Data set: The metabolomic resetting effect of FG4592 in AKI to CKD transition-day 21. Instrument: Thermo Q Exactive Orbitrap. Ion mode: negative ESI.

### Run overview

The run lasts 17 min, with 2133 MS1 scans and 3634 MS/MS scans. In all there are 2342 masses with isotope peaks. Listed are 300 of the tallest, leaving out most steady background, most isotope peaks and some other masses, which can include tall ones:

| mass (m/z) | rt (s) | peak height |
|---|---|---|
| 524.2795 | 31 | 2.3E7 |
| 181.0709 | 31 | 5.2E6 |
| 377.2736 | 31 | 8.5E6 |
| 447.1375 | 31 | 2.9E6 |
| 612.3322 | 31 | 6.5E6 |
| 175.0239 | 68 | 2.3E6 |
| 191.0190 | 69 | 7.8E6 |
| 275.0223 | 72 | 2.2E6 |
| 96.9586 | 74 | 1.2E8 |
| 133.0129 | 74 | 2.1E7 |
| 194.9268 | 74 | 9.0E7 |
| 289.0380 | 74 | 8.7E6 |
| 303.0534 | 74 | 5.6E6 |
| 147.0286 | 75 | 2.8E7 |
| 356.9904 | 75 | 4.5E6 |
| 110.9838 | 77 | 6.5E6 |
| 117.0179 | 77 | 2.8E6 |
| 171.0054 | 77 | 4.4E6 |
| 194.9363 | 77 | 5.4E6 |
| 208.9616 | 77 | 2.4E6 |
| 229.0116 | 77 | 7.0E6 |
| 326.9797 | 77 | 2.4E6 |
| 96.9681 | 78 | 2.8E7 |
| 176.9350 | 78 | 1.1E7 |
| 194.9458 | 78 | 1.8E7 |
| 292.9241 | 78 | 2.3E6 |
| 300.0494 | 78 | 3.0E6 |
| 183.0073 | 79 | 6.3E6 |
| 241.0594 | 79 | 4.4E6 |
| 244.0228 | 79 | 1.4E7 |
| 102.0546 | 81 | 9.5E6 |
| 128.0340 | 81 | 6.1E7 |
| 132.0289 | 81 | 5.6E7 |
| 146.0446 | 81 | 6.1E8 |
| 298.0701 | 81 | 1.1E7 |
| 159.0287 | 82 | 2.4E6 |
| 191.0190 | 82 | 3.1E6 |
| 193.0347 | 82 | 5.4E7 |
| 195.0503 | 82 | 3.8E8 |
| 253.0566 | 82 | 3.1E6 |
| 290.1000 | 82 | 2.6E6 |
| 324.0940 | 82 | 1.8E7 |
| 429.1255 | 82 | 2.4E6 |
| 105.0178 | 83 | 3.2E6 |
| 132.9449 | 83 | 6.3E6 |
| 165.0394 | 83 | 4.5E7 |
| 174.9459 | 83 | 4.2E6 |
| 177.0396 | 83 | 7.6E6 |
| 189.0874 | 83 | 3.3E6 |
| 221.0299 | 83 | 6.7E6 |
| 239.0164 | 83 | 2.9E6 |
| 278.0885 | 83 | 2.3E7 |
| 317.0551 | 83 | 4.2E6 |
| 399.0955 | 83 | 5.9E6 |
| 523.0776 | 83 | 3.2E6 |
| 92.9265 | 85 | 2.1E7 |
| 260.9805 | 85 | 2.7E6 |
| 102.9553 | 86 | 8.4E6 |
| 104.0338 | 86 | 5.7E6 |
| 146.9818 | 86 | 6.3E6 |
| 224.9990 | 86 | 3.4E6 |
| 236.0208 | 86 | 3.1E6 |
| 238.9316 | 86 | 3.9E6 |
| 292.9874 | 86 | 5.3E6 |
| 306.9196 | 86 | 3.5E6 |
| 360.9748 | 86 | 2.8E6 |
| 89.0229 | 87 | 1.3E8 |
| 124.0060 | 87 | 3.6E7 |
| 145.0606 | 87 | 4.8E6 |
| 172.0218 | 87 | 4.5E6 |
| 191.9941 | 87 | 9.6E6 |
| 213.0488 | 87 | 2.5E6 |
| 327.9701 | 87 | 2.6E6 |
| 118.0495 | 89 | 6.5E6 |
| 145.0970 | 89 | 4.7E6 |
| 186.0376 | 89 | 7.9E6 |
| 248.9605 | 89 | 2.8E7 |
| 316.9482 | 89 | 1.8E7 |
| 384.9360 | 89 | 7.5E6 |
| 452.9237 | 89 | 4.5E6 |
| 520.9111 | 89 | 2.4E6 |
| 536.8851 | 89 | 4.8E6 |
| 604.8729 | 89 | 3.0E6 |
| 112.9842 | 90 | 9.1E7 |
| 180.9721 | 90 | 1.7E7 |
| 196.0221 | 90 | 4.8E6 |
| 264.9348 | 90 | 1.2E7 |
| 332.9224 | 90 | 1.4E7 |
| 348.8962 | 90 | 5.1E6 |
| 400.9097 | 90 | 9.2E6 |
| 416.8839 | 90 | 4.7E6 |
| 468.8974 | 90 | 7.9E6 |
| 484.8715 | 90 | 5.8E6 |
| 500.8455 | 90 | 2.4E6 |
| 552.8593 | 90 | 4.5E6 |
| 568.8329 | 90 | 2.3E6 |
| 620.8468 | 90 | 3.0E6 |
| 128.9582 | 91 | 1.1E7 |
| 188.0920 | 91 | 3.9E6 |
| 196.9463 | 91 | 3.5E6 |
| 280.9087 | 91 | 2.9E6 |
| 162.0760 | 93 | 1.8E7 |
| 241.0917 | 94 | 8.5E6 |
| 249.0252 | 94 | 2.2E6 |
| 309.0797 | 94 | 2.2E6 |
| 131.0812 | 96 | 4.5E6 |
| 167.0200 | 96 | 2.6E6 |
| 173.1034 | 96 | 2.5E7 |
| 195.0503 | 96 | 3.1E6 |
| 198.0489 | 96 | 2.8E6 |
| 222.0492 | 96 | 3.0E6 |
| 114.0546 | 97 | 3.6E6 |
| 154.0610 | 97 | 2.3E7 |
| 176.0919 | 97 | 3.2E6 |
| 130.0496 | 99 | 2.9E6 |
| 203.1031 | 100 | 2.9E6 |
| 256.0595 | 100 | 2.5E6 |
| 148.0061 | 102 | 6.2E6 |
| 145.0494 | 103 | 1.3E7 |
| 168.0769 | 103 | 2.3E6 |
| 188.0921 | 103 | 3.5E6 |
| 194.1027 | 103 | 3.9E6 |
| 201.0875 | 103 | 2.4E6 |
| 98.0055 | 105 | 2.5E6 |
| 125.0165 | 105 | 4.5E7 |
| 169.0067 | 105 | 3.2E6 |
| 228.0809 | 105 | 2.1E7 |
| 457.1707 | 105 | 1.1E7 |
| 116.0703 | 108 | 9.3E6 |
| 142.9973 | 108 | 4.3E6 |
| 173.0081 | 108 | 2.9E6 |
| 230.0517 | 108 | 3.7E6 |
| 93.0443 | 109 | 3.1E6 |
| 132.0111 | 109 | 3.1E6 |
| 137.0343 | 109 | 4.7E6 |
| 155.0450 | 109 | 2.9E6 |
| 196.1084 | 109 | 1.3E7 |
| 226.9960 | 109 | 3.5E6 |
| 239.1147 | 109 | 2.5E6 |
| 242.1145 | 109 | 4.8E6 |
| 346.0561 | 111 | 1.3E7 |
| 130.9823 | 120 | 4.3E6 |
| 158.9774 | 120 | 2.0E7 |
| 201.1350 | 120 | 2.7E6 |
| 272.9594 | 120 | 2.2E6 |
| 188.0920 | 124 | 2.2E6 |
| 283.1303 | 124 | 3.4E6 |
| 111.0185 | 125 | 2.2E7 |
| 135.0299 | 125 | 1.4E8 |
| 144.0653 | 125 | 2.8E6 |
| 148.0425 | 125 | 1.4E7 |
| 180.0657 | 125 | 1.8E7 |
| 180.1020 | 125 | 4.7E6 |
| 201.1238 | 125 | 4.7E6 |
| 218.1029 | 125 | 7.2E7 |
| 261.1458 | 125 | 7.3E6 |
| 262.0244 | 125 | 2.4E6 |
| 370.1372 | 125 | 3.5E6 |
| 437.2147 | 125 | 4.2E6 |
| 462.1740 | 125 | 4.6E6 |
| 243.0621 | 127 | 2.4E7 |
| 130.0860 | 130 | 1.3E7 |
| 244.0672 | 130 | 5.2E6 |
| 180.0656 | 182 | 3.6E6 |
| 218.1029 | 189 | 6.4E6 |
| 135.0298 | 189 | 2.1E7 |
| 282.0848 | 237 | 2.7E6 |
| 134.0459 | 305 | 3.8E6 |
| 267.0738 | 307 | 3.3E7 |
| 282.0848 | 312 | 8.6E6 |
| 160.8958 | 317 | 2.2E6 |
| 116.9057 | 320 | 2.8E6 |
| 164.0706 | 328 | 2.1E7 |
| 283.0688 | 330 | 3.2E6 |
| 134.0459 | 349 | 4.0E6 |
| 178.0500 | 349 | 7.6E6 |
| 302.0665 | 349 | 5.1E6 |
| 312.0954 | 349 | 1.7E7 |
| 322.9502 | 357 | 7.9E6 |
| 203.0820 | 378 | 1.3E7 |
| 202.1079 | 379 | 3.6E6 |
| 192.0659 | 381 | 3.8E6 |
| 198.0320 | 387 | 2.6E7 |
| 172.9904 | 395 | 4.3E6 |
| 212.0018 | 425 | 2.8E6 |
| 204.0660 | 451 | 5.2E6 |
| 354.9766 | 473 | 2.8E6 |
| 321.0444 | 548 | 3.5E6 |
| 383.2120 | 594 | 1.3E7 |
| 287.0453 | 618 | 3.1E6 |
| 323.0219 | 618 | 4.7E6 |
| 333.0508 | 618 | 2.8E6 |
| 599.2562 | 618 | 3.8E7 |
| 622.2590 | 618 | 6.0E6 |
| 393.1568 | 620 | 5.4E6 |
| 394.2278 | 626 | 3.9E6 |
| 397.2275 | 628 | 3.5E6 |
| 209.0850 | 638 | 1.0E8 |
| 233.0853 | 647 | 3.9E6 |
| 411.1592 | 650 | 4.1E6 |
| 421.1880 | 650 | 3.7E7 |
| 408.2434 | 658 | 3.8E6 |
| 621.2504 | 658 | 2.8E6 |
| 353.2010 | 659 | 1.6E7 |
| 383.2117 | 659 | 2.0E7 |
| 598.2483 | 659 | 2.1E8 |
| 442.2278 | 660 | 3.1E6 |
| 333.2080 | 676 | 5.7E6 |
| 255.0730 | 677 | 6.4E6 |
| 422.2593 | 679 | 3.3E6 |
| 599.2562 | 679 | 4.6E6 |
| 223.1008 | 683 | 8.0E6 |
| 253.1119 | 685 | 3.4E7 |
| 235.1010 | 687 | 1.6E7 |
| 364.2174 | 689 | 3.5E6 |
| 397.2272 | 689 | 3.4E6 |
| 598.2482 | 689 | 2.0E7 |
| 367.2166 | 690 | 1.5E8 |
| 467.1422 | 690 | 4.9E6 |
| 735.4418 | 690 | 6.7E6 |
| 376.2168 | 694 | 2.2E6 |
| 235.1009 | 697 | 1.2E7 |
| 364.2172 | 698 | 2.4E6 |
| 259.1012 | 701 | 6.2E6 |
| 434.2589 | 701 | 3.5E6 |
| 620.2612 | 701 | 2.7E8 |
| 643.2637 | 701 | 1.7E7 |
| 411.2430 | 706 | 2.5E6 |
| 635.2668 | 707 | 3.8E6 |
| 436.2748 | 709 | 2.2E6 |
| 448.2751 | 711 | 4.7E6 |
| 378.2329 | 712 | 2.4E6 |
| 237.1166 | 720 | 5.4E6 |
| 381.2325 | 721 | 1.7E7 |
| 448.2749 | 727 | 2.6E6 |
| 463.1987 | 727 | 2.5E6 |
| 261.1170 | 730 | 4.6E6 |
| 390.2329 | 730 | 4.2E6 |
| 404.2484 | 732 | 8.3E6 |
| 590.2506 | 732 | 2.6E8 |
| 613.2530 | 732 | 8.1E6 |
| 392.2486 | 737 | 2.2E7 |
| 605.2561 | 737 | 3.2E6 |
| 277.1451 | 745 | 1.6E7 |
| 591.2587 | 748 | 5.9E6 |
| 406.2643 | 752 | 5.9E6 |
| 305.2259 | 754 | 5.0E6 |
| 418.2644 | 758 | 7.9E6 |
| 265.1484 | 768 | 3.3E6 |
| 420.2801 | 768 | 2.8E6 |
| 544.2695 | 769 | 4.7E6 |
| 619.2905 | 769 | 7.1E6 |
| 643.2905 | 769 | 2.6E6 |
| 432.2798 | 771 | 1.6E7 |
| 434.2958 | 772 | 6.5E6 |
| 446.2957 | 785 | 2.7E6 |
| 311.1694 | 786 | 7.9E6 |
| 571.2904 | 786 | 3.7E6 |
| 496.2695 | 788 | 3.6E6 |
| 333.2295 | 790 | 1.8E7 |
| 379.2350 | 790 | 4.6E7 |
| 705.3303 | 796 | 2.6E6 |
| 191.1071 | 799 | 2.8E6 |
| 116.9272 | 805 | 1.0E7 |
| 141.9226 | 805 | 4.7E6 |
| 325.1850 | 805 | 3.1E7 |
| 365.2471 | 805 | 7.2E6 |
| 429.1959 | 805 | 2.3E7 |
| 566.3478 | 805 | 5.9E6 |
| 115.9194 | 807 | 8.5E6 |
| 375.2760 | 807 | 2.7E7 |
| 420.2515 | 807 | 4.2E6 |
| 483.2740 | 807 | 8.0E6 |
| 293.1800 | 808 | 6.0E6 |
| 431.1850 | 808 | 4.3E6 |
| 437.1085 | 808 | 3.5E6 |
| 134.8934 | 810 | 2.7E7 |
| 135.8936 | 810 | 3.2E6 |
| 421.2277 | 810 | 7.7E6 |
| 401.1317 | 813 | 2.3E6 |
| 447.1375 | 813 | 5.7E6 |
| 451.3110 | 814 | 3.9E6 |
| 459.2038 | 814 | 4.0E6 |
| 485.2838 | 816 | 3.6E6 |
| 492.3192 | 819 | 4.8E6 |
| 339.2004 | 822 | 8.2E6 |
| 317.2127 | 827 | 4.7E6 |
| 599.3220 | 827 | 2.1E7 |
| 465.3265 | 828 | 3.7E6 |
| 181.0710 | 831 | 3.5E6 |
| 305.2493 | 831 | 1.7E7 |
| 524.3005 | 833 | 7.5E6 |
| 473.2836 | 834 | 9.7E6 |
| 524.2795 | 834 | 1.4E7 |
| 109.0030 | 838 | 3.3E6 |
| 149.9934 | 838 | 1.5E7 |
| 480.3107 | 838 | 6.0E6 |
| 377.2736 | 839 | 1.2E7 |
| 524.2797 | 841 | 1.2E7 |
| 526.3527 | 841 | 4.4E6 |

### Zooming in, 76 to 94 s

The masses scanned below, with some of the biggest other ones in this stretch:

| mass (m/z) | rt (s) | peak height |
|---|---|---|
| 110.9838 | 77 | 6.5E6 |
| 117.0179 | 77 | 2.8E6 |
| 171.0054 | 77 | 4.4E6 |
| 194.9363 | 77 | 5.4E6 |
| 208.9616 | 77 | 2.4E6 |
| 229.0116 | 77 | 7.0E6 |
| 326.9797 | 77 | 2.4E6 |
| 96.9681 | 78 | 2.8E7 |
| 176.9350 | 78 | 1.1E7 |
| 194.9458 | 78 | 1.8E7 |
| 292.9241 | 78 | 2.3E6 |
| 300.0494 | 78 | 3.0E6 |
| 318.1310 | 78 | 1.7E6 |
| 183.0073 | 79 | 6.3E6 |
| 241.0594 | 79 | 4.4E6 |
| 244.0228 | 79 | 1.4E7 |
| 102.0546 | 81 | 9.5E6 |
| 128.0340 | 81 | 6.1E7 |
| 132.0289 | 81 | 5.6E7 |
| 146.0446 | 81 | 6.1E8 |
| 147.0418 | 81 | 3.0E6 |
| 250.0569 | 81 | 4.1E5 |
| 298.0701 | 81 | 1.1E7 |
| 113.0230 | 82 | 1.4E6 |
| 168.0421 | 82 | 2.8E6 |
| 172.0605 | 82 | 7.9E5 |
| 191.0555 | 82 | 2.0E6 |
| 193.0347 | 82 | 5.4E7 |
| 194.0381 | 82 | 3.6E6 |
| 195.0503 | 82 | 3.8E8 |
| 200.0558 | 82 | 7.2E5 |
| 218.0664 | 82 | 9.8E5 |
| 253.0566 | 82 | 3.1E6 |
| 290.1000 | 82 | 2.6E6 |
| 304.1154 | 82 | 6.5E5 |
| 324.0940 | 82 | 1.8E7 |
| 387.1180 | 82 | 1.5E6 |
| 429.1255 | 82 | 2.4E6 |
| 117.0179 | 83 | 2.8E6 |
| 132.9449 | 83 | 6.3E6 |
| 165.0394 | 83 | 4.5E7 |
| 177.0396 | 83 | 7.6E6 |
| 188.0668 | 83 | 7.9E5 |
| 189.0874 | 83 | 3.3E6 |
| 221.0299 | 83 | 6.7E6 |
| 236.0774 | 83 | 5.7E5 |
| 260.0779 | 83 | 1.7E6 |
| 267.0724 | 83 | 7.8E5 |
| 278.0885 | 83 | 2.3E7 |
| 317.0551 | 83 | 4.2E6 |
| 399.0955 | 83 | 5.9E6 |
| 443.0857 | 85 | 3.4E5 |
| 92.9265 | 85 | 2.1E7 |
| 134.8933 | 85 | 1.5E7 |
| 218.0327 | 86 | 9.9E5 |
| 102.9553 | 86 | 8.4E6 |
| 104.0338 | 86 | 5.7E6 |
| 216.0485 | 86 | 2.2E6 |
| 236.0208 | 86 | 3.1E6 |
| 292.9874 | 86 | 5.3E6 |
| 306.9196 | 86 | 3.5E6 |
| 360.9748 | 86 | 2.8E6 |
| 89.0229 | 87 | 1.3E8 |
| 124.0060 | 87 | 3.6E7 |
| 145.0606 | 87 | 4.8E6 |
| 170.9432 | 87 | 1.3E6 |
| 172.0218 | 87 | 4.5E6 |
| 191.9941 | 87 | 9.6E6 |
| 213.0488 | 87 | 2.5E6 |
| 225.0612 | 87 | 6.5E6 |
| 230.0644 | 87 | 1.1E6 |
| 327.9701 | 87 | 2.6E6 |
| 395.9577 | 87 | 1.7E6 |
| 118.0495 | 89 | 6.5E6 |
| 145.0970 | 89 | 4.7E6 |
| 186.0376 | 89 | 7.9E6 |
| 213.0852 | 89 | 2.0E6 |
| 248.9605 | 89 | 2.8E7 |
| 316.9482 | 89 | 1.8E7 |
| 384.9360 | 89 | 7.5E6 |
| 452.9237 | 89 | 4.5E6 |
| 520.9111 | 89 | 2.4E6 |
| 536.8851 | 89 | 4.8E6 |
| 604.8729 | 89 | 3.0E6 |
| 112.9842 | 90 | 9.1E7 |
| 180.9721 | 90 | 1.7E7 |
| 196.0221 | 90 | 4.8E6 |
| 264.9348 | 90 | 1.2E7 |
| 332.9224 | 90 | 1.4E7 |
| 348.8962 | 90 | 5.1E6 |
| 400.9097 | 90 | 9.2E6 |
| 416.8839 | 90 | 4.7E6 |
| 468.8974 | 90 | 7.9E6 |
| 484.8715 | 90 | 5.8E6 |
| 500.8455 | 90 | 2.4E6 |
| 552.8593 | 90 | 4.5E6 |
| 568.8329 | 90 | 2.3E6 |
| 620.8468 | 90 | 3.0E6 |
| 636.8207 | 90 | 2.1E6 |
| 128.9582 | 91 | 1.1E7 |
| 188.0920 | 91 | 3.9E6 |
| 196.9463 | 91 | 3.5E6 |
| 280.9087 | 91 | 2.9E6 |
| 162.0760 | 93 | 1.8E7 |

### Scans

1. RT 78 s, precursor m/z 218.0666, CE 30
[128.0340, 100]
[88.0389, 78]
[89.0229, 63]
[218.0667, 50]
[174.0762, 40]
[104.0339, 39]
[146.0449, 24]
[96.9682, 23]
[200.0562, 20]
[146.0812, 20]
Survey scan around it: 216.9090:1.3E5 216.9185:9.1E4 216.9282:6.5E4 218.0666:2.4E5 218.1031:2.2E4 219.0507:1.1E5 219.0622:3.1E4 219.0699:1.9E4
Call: [M-H]- of C8H13NO6; best candidate, uncertain: N-lactoylglutamic acid, CC(O)C(=O)NC(CCC(=O)O)C(=O)O. (p = 0.51).
Assigned peaks: 88.0389 = C3H6NO2- loss of C5H6O4; 89.0229 = C3H5O3- loss of C5H7NO3; 104.0339 = C3H6NO3- loss of C5H6O3; 128.0340 = C5H6NO3- loss of C3H6O3; 146.0449 = C5H8NO4- loss of C3H4O2; 146.0812 = C6H12NO3- loss of C2O3; 174.0762 = C7H12NO4- loss of CO2; 200.0562 = C8H10NO5- loss of H2O; 218.0667 = C8H12NO6- precursor
Chance of each structure for C8H13NO6 [M-H]-: N-lactoylglutamic acid, CC(O)C(=O)NC(CCC(=O)O)C(=O)O (0.51); 2-[(2-methoxyacetyl)amino]pentanedioic acid, COCC(=O)NC(CCC(=O)O)C(=O)O (0.14); not listed (0.35)

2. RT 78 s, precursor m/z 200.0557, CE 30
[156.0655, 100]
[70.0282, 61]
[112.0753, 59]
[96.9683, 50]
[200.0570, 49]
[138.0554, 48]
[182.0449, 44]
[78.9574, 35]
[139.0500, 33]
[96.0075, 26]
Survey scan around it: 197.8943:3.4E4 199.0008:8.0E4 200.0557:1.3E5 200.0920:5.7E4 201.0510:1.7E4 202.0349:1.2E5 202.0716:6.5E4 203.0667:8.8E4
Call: Comes out with scan 1, and together they fit one molecule, C8H13NO6, as [M-H]- there and [M-H-H2O]- here. The ion is then C8H10NO5-.
Assigned peaks: 70.0282 = C3H4NO- loss of C5H6O4; 96.0075 = C4H2NO2- loss of C4H8O3; 112.0753 = C6H10NO- loss of C2O4; 138.0554 = C7H8NO2- loss of CH2O3; 156.0655 = C7H10NO3- loss of CO2; 182.0449 = C8H8NO4- loss of H2O

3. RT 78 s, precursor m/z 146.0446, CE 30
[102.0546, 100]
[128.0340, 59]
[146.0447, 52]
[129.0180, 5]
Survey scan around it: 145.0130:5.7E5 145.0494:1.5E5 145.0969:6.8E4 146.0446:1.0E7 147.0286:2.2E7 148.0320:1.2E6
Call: Composition C5H8NO4-; not identified further. (p = 1.00). Likely class: Carboxylic acids and derivatives.
Assigned peaks: 102.0546 = C4H8NO2- loss of CO2; 128.0340 = C5H6NO3- loss of H2O; 129.0180 = C5H5O4- loss of NH3; 146.0447 = C5H8NO4- precursor

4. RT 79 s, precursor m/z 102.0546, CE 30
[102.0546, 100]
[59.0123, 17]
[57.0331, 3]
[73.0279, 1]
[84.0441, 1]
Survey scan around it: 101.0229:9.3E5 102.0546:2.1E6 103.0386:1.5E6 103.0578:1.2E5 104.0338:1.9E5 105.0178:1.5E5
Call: Appears at about the same time as scan 3, which has this ion among its fragments, so it may be a piece formed before the scan. Without that clue: [M-H]- of C4H9NO2; best candidate, uncertain: gamma-Aminobutyric acid, NCCCC(=O)O. (p = 0.58).
Assigned peaks: 57.0331 = C3H5O- loss of CH3NO; 59.0123 = C2H3O2- loss of C2H5N; 73.0279 = C3H5O2- loss of CH3N; 84.0441 = C4H6NO- loss of H2O; 102.0546 = C4H8NO2- precursor
Chance of each structure for C4H9NO2 [M-H]-: gamma-Aminobutyric acid, NCCCC(=O)O (0.58); not listed (0.42)

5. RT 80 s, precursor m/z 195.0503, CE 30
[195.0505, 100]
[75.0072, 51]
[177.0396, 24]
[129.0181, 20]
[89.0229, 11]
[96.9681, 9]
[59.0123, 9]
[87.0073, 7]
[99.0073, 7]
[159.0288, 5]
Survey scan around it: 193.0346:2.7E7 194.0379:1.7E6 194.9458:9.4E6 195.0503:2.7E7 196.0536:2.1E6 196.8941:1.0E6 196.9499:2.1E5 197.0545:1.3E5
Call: Formula C6H12O7, ion [M-H]-. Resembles Gluconic acid (O=C(O)C(O)C(O)C(O)C(O)CO) but not peak for peak; possibly an isomer.
Assigned peaks: 59.0123 = C2H3O2- loss of C4H8O5; 75.0072 = C2H3O3- loss of C4H8O4; 87.0073 = C3H3O3- loss of C3H8O4; 89.0229 = C3H5O3- loss of C3H6O4; 99.0073 = C4H3O3-; 129.0181 = C5H5O4-; 159.0288 = C6H7O5- loss of 2 H2O; 177.0396 = C6H9O6- loss of H2O; 195.0505 = C6H11O7- precursor

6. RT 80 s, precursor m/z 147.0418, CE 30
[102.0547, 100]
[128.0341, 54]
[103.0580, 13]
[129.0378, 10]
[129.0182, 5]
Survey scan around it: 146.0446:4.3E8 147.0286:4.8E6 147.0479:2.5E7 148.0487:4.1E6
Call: Formula: undetermined. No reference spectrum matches. The spectrum may be mixed.

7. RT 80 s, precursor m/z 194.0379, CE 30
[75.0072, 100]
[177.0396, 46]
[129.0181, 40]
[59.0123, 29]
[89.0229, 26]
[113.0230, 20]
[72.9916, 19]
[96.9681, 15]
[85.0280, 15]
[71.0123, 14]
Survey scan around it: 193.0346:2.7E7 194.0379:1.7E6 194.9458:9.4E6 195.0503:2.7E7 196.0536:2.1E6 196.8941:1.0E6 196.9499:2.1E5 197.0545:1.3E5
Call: Composition C6H9O7-; not identified further. The selected precursor is its M+1 isotope peak. (p = 0.97)

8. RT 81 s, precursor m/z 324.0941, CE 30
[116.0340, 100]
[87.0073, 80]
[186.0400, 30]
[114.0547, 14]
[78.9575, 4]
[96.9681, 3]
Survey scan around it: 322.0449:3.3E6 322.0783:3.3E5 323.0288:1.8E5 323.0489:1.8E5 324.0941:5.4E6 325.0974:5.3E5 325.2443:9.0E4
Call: C11H19NO10, seen as [M-H]-. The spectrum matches N-Glycolylneuraminic acid, O=C(CO)NC1C(O)CC(O)(C(=O)O)OC1C(O)C(O)CO (MSI level 2).
Assigned peaks: 87.0073 = C3H3O3-; 114.0547 = C5H8NO2-; 116.0340 = C4H6NO3-; 186.0400 = C7H8NO5- loss of C4H10O5

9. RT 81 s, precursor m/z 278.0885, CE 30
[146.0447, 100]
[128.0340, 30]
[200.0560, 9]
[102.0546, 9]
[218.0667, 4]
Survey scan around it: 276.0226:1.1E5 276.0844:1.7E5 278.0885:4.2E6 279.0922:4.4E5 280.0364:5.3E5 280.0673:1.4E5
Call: C10H16NO8-; most likely C10H17NO8 as [M-H]-. No structure assigned. (p = 0.98).
Assigned peaks: 102.0546 = C4H8NO2- loss of C6H8O6; 128.0340 = C5H6NO3- loss of C5H10O5; 146.0447 = C5H8NO4- loss of C5H8O4; 200.0560 = C8H10NO5- loss of C2H6O3; 218.0667 = C8H12NO6- loss of C2H4O2

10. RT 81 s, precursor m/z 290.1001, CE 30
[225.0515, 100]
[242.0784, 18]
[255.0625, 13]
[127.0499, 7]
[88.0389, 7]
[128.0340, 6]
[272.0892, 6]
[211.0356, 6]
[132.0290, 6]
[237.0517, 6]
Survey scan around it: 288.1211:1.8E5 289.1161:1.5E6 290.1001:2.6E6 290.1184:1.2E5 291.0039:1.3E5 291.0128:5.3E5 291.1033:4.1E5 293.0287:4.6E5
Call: Losses from the precursor: H2O + NH3 to 255.0625. Small ions: 128.0340 C5H6NO3-, 88.0389 C3H6NO2-. Formula: undetermined. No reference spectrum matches.

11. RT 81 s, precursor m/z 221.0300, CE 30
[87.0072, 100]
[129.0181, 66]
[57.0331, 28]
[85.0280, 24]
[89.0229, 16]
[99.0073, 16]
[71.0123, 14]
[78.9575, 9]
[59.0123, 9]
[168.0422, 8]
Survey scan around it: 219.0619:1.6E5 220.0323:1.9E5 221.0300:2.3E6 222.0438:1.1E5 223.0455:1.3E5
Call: Composition C7H9O8-; not identified further. (p = 0.99).
Assigned peaks: 57.0331 = C3H5O- loss of C4H4O7; 59.0123 = C2H3O2- loss of C5H6O6; 71.0123 = C3H3O2- loss of C4H6O6; 85.0280 = C4H5O2- loss of C3H4O6; 87.0072 = C3H3O3- loss of C4H6O5; 89.0229 = C3H5O3- loss of C4H4O5; 99.0073 = C4H3O3- loss of C3H6O5; 129.0181 = C5H5O4- loss of C2H4O4

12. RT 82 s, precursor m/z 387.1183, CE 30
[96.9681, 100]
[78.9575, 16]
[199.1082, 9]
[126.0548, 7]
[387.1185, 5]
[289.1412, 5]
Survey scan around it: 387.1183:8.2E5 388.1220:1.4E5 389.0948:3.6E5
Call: C12H24N2O10P-; most likely C12H25N2O10P as [M-H]-. No structure assigned. (p = 0.97).
Assigned peaks: 78.9575 = O3P-; 96.9681 = H2O4P-; 126.0548 = C6H8NO2-

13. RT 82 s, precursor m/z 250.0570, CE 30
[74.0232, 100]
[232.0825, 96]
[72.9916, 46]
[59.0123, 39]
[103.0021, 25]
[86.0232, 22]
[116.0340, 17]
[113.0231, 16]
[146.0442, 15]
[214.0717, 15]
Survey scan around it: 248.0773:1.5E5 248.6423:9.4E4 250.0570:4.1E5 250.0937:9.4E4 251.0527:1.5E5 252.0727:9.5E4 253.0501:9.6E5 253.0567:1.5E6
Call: Small ions: 116.0340 C4H6NO3-, 113.0231 C5H5O3-, 103.0021 C3H3O4-, 86.0232 C3H4NO2-, 74.0232 C2H4NO2-, 72.9916 C2HO3-, 59.0123 C2H3O2-. Formula: undetermined. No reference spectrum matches.

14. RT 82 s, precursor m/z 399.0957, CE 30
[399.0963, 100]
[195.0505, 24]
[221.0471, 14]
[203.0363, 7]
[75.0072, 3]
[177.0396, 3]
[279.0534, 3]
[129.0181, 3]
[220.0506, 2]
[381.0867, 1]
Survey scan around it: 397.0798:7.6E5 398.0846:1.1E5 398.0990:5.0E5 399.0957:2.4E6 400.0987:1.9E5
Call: Small ions: 75.0072 C2H3O3-. Formula candidates: C15H19N4O7S-, score 0.37. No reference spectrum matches.

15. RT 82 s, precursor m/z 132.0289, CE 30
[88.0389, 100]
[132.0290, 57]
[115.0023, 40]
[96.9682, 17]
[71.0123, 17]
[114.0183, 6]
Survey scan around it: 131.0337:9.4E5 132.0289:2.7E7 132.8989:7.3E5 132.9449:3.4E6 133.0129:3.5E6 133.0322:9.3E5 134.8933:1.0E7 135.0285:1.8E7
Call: Composition C4H6NO4-; not identified further. (p = 1.00). Likely class: Carboxylic acids and derivatives.
Assigned peaks: 71.0123 = C3H3O2- loss of CH3NO2; 88.0389 = C3H6NO2- loss of CO2; 114.0183 = C4H4NO3- loss of H2O; 115.0023 = C4H3O4- loss of NH3; 132.0290 = C4H6NO4- precursor

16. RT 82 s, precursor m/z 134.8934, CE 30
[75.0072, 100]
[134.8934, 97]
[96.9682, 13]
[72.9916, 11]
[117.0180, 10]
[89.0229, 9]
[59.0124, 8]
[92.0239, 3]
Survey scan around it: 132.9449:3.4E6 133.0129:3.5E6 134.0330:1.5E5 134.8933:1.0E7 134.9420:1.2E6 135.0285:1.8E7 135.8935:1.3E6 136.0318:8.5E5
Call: Formula: undetermined. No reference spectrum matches. The spectrum may be mixed.

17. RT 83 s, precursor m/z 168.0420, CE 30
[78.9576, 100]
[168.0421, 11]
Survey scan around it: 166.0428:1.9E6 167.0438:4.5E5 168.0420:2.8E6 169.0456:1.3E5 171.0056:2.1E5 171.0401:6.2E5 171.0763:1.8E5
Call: C4H11NO4P-; most likely C4H12NO4P as [M-H]-. No structure assigned. (p = 0.98).
Assigned peaks: 78.9576 = O3P- loss of C4H11NO; 168.0421 = C4H11NO4P- precursor
Chance of each structure for C4H12NO4P [M-H]-: Demanyl phosphate, CN(C)CCOP(=O)(O)O (0.14); 3-aminobutan-2-yl dihydrogen phosphate, CC(N)C(C)OP(=O)(O)O (0.04); not listed (0.82)

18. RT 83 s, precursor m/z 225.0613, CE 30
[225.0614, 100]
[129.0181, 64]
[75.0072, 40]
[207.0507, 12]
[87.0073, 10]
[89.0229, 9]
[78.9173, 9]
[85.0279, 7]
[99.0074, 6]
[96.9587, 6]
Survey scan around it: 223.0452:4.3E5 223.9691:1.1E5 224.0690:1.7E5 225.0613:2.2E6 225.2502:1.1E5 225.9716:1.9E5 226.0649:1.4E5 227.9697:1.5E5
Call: Composition C7H13O8-; not identified further. (p = 1.00). Likely class: Organooxygen compounds.
Assigned peaks: 75.0072 = C2H3O3- loss of C5H10O5; 85.0279 = C4H5O2- loss of C3H8O6; 87.0073 = C3H3O3- loss of C4H10O5; 89.0229 = C3H5O3- loss of C4H8O5; 99.0074 = C4H3O3-; 129.0181 = C5H5O4-; 207.0507 = C7H11O7- loss of H2O; 225.0614 = C7H13O8- precursor

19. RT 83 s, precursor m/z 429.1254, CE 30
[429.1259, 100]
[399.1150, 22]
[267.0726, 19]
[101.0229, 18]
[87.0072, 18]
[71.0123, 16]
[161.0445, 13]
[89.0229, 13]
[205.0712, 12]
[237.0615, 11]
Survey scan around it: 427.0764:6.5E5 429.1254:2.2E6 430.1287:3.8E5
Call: Losses from the precursor: CH2O to 399.1150, C6H10O5 to 267.0726. Formula candidates: C16H21N4O10-, score 0.66. If right, neutral C16H22N4O10, [M-H]-. If C16H21N4O10-: fragments: 399.1150 C15H19N4O9-, 237.0615 C9H9N4O4-, 101.0229 C4H5O3-, 89.0229 C3H5O3-, 87.0072 C3H3O3-, 71.0123 C3H3O2-. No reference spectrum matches.

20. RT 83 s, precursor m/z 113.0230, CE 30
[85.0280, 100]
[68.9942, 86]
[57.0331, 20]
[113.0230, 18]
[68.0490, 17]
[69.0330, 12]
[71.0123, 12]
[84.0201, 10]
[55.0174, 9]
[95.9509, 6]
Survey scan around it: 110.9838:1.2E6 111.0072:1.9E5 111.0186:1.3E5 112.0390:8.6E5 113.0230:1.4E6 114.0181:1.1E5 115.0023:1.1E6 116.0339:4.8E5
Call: C5H5O3-; most likely C5H6O3 as [M-H]-. No structure assigned. (p = 0.86).
Assigned peaks: 55.0174 = C3H3O- loss of C2H2O2; 57.0331 = C3H5O- loss of C2O2; 69.0330 = C4H5O- loss of CO2; 71.0123 = C3H3O2- loss of C2H2O; 85.0280 = C4H5O2- loss of CO; 113.0230 = C5H5O3- precursor
Chance of each structure for C5H6O3 [M-H]-: CC1=C(O)C(=O)CO1 (0.39); 2-methyloxolane-3,4-dione, CC1OCC(=O)C1=O (0.06); 3-hydroxy-2H-pyran-5-one, O=C1C=C(O)COC1 (0.04); not listed (0.51)

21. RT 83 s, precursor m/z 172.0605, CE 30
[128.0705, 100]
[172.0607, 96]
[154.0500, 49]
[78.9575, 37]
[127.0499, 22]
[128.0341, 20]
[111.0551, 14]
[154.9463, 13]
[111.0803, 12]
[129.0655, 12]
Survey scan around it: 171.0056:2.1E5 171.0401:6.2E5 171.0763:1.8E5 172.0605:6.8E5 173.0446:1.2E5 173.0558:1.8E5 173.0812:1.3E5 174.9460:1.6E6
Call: C7H10NO4-; most likely C7H11NO4 as [M-H]-. No structure assigned. (p = 0.83).
Assigned peaks: 128.0341 = C5H6NO3- loss of C2H4O; 128.0705 = C6H10NO2- loss of CO2; 154.0500 = C7H8NO3- loss of H2O; 172.0607 = C7H10NO4- precursor
Chance of each structure for C7H11NO4 [M-H]-: 6-aminohept-2-enedioic acid, NC(CCC=CC(=O)O)C(=O)O (0.06); 2-aminohept-3-enedioic acid, NC(C=CCCC(=O)O)C(=O)O (0.06); not listed (0.88)

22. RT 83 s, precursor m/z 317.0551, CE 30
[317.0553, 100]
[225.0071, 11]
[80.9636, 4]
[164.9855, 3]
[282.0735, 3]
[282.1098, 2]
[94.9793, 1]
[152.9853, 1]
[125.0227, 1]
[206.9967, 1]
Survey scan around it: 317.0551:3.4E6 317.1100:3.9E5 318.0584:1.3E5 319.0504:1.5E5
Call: Formula candidates: C10H13N4O6S-, score 0.79. If right, neutral C10H14N4O6S, [M-H]-. If C10H13N4O6S-: assigned ions: 225.0071 C7H5N4O3S-, 125.0227 C6H5O3-, 94.9793 CH3O3S-, 80.9636 HO3S-. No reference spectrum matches.

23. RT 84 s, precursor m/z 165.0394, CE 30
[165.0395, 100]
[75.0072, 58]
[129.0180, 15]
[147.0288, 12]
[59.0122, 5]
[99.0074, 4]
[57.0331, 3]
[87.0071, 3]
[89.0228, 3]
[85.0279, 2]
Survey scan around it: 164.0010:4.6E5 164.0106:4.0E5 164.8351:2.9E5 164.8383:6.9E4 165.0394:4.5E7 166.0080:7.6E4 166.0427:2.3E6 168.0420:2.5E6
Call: Likely Xylonic acid, O=C(O)C(O)C(O)C(O)CO (C5H10O6, [M-H]-). (p = 0.78). Likely class: Organooxygen compounds.
Assigned peaks: 57.0331 = C3H5O- loss of C2H4O5; 59.0122 = C2H3O2- acetate or sugar cross-ring ion; 75.0072 = C2H3O3- loss of C3H6O3; 85.0279 = C4H5O2- loss of CH4O4; 87.0071 = C3H3O3- loss of C2H6O3; 89.0228 = C3H5O3- loss of C2H4O3; 99.0074 = C4H3O3-; 129.0180 = C5H5O4- loss of 2 H2O; 147.0288 = C5H7O5- loss of H2O; 165.0395 = C5H9O6- precursor
Chance of each structure for C5H10O6 [M-H]-: Xylonic acid, O=C(O)C(O)C(O)C(O)CO (0.78); not listed (0.22)

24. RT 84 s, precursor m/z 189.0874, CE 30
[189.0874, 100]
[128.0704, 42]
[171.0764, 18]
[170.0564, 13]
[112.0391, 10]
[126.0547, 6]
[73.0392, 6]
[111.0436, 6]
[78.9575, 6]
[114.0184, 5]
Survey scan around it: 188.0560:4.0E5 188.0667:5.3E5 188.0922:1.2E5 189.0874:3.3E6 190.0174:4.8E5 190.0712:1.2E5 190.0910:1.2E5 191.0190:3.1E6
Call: Likely 2,6-diaminopimelic acid, NC(CCCC(N)C(=O)O)C(=O)O (C7H14N2O4, [M-H]-). (p = 0.79).
Assigned peaks: 73.0392 = C2H5N2O- loss of C5H8O3; 111.0436 = C6H7O2- loss of CH6N2O2; 112.0391 = C5H6NO2- loss of C2H7NO2; 114.0184 = C4H4NO3- loss of C3H9NO; 126.0547 = C6H8NO2- loss of CH5NO2; 128.0704 = C6H10NO2- loss of CH3NO2; 171.0764 = C7H11N2O3- loss of H2O; 189.0874 = C7H13N2O4- precursor
Chance of each structure for C7H14N2O4 [M-H]-: 2,6-diaminopimelic acid, NC(CCCC(N)C(=O)O)C(=O)O (0.79); 2,5-diaminoheptanedioic acid, NC(CCC(N)C(=O)O)CC(=O)O (0.09); not listed (0.12)

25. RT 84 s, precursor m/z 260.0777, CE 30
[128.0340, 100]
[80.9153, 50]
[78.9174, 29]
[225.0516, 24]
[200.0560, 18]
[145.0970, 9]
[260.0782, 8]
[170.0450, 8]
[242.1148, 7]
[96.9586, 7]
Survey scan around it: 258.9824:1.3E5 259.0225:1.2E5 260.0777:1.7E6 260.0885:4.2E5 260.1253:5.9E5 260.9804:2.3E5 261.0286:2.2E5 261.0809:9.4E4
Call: C10H14NO7-; most likely C10H17NO8 as [M-H-H2O]-. No structure assigned. This ion alone may not settle the call. (p = 0.86).
Assigned peaks: 128.0340 = C5H6NO3- loss of C5H8O4; 170.0450 = C7H8NO4- loss of C3H6O3; 200.0560 = C8H10NO5- loss of C2H4O2

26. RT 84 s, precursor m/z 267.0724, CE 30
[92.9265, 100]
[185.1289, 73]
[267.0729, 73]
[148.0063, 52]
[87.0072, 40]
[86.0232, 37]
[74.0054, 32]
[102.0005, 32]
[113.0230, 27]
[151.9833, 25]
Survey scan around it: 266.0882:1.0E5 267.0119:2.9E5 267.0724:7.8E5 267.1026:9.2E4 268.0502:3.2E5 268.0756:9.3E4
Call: Small ions: 87.0072 C3H3O3-, 86.0232 C3H4NO2-. Formula: undetermined. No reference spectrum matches.

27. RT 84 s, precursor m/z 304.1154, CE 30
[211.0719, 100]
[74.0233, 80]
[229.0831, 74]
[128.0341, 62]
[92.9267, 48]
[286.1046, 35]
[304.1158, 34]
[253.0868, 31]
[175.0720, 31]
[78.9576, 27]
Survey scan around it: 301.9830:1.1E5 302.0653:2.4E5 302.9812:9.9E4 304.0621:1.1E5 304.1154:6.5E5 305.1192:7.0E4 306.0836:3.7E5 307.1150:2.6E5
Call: Losses from the precursor: H2O to 286.1046, C2H5NO2 to 229.0831, C5H7NO3 to 175.0720. Small ions: 128.0341 C5H6NO3-, 74.0233 C2H4NO2-. Formula: undetermined. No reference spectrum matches.

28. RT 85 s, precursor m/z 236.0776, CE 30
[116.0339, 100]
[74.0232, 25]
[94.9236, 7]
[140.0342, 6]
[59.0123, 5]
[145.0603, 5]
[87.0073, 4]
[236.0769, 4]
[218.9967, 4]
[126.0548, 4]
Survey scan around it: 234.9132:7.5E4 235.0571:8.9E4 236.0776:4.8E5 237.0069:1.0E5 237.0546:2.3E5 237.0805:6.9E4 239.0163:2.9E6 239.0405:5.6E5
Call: Composition C8H14NO7-; not identified further. (p = 0.99). Likely class: Carboxylic acids and derivatives.
Assigned peaks: 59.0123 = C2H3O2- loss of C6H11NO5; 74.0232 = C2H4NO2- loss of C6H10O5; 116.0339 = C4H6NO3- loss of C4H8O4; 140.0342 = C6H6NO3-; 236.0769 = C8H14NO7- precursor

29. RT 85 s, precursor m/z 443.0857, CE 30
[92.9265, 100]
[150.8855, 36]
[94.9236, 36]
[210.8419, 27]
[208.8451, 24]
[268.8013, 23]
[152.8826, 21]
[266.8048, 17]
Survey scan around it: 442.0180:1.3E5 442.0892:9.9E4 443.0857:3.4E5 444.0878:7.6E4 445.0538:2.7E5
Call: Likely inorganic or metal-containing ion. (p = 0.65)

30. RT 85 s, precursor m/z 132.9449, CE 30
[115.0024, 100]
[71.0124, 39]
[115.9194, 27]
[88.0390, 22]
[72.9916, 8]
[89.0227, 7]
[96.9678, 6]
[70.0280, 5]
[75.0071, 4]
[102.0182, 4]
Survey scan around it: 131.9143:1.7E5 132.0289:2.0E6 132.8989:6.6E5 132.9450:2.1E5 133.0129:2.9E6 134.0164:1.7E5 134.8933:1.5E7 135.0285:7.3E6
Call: Formula: undetermined. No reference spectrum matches. The spectrum may be mixed.

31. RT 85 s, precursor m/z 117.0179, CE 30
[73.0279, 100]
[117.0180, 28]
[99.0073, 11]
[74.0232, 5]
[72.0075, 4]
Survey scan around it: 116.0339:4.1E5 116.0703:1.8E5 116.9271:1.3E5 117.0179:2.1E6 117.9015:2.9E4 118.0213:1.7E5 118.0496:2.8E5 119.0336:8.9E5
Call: Composition C4H5O4-; not identified further. (p = 1.00).
Assigned peaks: 73.0279 = C3H5O2- loss of CO2; 99.0073 = C4H3O3- loss of H2O; 117.0180 = C4H5O4- precursor

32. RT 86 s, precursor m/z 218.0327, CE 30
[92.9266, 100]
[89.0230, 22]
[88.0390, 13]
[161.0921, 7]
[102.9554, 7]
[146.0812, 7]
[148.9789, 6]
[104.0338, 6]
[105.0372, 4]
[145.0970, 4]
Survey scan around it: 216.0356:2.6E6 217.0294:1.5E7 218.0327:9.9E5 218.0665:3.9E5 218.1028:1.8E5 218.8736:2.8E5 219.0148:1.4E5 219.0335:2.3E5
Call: Small ions: 104.0338 C3H6NO3-, 89.0230 C3H5O3-, 88.0390 C3H6NO2-. Formula: undetermined. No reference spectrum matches.

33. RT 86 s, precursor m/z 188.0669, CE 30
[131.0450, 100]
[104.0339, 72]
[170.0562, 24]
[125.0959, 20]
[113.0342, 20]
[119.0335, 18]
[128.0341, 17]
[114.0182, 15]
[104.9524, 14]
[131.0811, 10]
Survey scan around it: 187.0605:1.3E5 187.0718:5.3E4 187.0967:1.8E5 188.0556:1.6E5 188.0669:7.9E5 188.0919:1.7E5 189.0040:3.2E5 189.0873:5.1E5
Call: C6H10N3O4-; most likely C6H11N3O4 as [M-H]-. No structure assigned. (p = 0.76).
Assigned peaks: 104.0339 = C3H6NO3- loss of C3H4N2O; 113.0342 = C4H5N2O2- loss of C2H5NO2; 114.0182 = C4H4NO3- loss of C2H6N2O; 119.0335 = C4H7O4- loss of C2H3N3; 128.0341 = C5H6NO3- loss of CH4N2O; 131.0450 = C4H7N2O3- loss of C2H3NO; 170.0562 = C6H8N3O3- loss of H2O
Chance of each structure for C6H11N3O4 [M-H]-: Glycyl-asparagine, NCC(=O)NC(CC(N)=O)C(=O)O (0.10); 4-amino-2-(formamidomethylamino)-4-oxobutanoic acid, NC(=O)CC(NCNC=O)C(=O)O (0.04); not listed (0.86)

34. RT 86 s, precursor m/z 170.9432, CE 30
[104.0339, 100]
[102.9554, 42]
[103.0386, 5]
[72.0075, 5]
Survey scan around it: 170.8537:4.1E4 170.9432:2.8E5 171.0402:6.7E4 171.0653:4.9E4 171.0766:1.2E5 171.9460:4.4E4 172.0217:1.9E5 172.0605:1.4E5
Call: Formula: undetermined. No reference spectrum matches. The spectrum may be mixed.

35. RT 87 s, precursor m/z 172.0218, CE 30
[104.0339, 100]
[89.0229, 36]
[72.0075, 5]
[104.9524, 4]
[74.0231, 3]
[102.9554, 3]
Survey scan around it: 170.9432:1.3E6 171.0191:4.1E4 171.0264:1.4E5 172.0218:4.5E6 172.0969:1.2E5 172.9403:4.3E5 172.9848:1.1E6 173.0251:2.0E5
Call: C4H7NNaO5-; most likely C3H7NO3 as [M-H+HCOONa]-. No structure assigned. This ion alone may not settle the call. (p = 0.75).
Assigned peaks: 72.0075 = C2H2NO2- loss of C2H5NaO3; 89.0229 = C3H5O3- loss of CH2NNaO2; 104.0339 = C3H6NO3- loss of CHNaO2

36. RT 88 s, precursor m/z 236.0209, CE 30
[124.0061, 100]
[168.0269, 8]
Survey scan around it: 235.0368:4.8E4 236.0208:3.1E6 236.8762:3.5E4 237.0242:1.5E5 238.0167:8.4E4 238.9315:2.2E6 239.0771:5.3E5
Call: Formula candidates: C7H10NO6S-, score 0.42. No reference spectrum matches.

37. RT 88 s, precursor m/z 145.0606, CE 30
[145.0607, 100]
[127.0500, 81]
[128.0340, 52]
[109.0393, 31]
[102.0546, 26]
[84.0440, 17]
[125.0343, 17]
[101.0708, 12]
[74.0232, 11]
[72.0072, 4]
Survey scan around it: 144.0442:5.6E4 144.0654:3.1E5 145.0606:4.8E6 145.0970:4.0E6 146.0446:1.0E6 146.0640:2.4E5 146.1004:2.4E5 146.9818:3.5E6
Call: [M-H]- of Glutamine (C5H10N2O3); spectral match. NC(=O)CCC(N)C(=O)O Ambiguous: Ala-gly (CC(N)C(=O)NCC(=O)O) fits too. Belongs to Carboxylic acids and derivatives.
Assigned peaks: 72.0072 = C2H2NO2- loss of C3H7NO; 74.0232 = C2H4NO2- loss of C3H5NO; 84.0440 = C4H6NO- loss of CH3NO2; 101.0708 = C4H9N2O- loss of CO2; 102.0546 = C4H8NO2- loss of HNCO; 109.0393 = C5H5N2O- loss of 2 H2O; 127.0500 = C5H7N2O2- loss of H2O; 128.0340 = C5H6NO3- loss of NH3; 145.0607 = C5H9N2O3- precursor

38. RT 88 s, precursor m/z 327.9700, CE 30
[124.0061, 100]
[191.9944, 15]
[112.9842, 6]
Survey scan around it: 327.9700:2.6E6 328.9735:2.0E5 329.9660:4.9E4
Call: Formula candidates: C10H6N3O6S2-, score 0.26. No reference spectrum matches.

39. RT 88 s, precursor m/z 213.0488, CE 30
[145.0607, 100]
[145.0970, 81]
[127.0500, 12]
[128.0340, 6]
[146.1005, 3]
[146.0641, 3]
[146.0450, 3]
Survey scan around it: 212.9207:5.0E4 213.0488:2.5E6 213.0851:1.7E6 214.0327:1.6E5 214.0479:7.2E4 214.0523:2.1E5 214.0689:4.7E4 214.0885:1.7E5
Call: Appears at about the same time as scan 37, and together they fit one molecule, C5H10N2O3, as [M-H]- there and [M-H+HCOONa]- here. That would make the ion C6H10N2NaO5-.
Assigned peaks: 127.0500 = C5H7N2O2- loss of CH3NaO3; 128.0340 = C5H6NO3- loss of CH4NNaO2; 145.0607 = C5H9N2O3- loss of CHNaO2

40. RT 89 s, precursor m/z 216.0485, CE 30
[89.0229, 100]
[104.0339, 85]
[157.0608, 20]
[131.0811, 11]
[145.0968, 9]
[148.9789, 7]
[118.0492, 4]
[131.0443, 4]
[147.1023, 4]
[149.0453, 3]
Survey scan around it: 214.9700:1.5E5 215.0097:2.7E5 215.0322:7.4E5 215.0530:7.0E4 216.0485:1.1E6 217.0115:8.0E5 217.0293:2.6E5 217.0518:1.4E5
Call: Small ions: 104.0339 C3H6NO3-, 89.0229 C3H5O3-. Formula: undetermined. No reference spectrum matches.

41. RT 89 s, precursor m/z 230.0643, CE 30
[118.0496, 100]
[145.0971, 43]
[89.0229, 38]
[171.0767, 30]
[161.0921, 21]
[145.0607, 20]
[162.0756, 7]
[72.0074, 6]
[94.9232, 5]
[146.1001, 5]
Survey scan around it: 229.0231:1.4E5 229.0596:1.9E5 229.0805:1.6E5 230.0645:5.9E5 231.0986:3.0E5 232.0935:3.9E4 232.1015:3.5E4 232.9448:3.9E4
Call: C7H13NNaO6-; most likely C6H13NO4 as [M-H+HCOONa]-. No structure assigned. This ion alone may not settle the call. (p = 0.77).
Assigned peaks: 89.0229 = C3H5O3- loss of C4H8NNaO3; 118.0496 = C4H8NO3- loss of C3H5NaO3; 162.0756 = C6H12NO4- loss of CHNaO2

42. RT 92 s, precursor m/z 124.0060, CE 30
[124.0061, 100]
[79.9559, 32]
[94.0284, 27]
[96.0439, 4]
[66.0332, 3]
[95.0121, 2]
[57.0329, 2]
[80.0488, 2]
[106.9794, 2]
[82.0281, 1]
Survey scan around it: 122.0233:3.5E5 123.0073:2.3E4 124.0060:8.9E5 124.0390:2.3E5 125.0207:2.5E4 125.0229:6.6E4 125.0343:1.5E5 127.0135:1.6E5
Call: [M-H]- of C2H7NO3S: Taurine, NCCS(=O)(=O)O. (p = 0.97). Likely class: Organic sulfonic acids and derivatives.
Assigned peaks: 106.9794 = C2H3O3S- loss of NH3; 124.0061 = C2H6NO3S- precursor
Chance of each structure for C2H7NO3S [M-H]-: Taurine, NCCS(=O)(=O)O (0.97); not listed (0.03)

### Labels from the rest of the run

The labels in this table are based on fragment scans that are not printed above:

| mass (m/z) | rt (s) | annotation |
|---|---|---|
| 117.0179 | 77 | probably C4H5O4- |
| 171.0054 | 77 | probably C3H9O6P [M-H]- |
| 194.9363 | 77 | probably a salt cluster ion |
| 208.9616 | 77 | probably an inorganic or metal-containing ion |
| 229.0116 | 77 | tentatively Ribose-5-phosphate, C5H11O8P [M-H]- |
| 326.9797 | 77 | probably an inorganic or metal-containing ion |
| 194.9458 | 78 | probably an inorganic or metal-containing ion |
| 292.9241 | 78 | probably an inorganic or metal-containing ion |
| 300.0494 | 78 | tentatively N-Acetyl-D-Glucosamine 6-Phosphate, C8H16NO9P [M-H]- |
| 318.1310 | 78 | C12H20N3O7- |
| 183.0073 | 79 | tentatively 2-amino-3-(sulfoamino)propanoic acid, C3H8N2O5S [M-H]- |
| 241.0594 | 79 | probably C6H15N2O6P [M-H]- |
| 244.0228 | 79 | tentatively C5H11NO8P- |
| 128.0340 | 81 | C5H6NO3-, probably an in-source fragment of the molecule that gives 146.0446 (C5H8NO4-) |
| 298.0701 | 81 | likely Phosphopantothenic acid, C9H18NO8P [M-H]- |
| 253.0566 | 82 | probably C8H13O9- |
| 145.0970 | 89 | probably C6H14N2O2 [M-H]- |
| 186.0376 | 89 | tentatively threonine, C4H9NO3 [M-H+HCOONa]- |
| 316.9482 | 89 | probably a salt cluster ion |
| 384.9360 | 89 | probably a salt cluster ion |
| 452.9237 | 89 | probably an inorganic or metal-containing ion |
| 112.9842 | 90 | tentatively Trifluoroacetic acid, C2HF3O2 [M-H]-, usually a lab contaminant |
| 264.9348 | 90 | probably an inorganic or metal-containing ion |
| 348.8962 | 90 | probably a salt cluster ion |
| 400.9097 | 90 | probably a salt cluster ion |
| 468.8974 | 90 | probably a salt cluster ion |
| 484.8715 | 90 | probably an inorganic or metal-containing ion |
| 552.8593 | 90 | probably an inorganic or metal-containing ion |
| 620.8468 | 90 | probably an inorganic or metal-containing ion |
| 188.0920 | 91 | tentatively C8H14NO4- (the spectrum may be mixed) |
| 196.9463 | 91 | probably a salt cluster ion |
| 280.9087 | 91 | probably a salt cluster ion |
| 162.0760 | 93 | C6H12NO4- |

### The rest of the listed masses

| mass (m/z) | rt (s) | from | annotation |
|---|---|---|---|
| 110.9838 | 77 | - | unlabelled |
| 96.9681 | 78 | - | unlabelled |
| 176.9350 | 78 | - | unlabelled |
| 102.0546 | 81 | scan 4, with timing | tentatively gamma-Aminobutyric acid, C4H9NO2 [M-H]-, though it may just be an in-source fragment of the molecule that gives 146.0446 (C5H8NO4-) |
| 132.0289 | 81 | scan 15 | C4H6NO4- |
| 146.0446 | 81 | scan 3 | C5H8NO4- |
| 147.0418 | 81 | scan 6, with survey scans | probably an isotope peak of 146.0446 |
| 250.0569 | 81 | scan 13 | unlabelled |
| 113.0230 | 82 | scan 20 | probably C5H6O3 [M-H]- |
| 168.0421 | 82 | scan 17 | probably C4H12NO4P [M-H]- |
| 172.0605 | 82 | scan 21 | probably C7H11NO4 [M-H]- |
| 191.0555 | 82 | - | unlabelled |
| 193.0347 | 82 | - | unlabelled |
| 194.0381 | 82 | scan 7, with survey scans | probably an isotope peak of 193.0347 |
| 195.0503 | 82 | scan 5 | tentatively Gluconic acid or an isomer, C6H12O7 [M-H]- |
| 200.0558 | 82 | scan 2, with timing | probably [M-H-H2O]- of the molecule that gives 218.0664 (tentatively N-lactoylglutamic acid) |
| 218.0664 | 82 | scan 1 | tentatively N-lactoylglutamic acid, C8H13NO6 [M-H]- |
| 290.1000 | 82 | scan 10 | unlabelled |
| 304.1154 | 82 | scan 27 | unlabelled |
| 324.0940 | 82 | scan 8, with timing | putatively N-Glycolylneuraminic acid, C11H19NO10 [M-H]-, though it may just be [M+HCOO]- of the molecule that gives 278.0885 (C10H17NO8) |
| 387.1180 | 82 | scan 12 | probably C12H25N2O10P [M-H]- |
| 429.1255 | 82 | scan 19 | unlabelled |
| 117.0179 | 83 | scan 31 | C4H5O4- |
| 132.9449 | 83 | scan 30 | unlabelled |
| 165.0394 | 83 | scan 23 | likely Xylonic acid, C5H10O6 [M-H]- |
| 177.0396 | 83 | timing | probably [M-H-H2O]- of the molecule that gives 195.0503 (tentatively Gluconic acid or an isomer) |
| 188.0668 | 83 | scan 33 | probably C6H11N3O4 [M-H]- |
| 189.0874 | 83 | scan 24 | likely 2,6-diaminopimelic acid, C7H14N2O4 [M-H]- |
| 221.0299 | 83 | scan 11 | C7H9O8- |
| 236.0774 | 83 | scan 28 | C8H14NO7- |
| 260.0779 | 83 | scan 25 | probably C10H17NO8 [M-H-H2O]- |
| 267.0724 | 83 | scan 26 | unlabelled |
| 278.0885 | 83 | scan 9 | probably C10H17NO8 [M-H]- |
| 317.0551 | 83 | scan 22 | unlabelled |
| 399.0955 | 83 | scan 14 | unlabelled |
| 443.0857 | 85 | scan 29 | probably an inorganic or metal-containing ion |
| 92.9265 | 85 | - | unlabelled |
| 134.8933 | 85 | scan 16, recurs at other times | unlabelled (perhaps background, or a peak's tail) |
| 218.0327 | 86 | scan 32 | unlabelled |
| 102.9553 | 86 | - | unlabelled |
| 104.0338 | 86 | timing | probably [M-H]- of the molecule that gives 172.0218 (C3H7NO3) |
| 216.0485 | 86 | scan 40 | unlabelled |
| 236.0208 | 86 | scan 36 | unlabelled |
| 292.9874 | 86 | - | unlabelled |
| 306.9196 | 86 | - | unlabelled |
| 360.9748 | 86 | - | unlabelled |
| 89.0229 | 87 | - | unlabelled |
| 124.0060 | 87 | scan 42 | Taurine, C2H7NO3S [M-H]- |
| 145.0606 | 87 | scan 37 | putatively Glutamine or an isomer, C5H10N2O3 [M-H]- |
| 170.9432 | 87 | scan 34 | unlabelled |
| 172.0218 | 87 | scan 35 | probably C3H7NO3 [M-H+HCOONa]- |
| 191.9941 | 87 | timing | probably [M-H+HCOONa]- of the molecule that gives 124.0060 (Taurine) |
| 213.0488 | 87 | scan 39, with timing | probably [M-H+HCOONa]- of the molecule that gives 145.0606 (putatively Glutamine or an isomer) |
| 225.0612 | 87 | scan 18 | C7H13O8- |
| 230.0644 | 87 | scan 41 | probably C6H13NO4 [M-H+HCOONa]- |
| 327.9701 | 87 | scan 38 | unlabelled |
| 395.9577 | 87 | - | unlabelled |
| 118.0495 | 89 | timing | probably [M-H]- of the molecule that gives 186.0376 (tentatively threonine) |
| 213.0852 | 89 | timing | probably [M-H+HCOONa]- of the molecule that gives 145.0970 (C6H14N2O2) |
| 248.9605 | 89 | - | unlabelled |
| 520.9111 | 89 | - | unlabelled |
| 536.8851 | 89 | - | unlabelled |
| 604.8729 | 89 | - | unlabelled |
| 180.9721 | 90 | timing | probably [M-H+HCOONa]- of the molecule that gives 112.9842 (tentatively Trifluoroacetic acid), usually a lab contaminant |
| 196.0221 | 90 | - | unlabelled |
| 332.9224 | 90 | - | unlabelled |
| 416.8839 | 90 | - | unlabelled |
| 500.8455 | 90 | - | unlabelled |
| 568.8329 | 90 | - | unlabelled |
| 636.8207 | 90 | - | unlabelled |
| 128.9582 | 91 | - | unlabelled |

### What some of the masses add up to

- At 82 s, 2 masses probably come from one molecule, tentatively Gluconic acid or an isomer (C6H12O7): 195.0503 [M-H]- and 177.0396 [M-H-H2O]-.
- At 82 s, 2 masses probably come from one molecule, tentatively N-lactoylglutamic acid (C8H13NO6): 218.0664 [M-H]- and 200.0558 [M-H-H2O]-.
- At 87 s, 2 masses probably come from one molecule, Taurine (C2H7NO3S): 124.0060 [M-H]- and 191.9941 [M-H+HCOONa]-.
- At 87 s, 2 masses probably come from one molecule, putatively Glutamine or an isomer (C5H10N2O3): 145.0606 [M-H]- and 213.0488 [M-H+HCOONa]-.
- At 87 s, 2 masses probably come from one molecule, C3H7NO3: 172.0218 [M-H+HCOONa]- and 104.0338 [M-H]-.
- At 89 s, 2 masses probably come from one molecule, tentatively threonine (C4H9NO3): 186.0376 [M-H+HCOONa]- and 118.0495 [M-H]-.
- At 89 s, 2 masses probably come from one molecule, C6H14N2O2: 145.0970 [M-H]- and 213.0852 [M-H+HCOONa]-.
- At 90 s, 2 masses probably come from one molecule, tentatively Trifluoroacetic acid (C2HF3O2), usually a lab contaminant: 112.9842 [M-H]- and 180.9721 [M-H+HCOONa]-.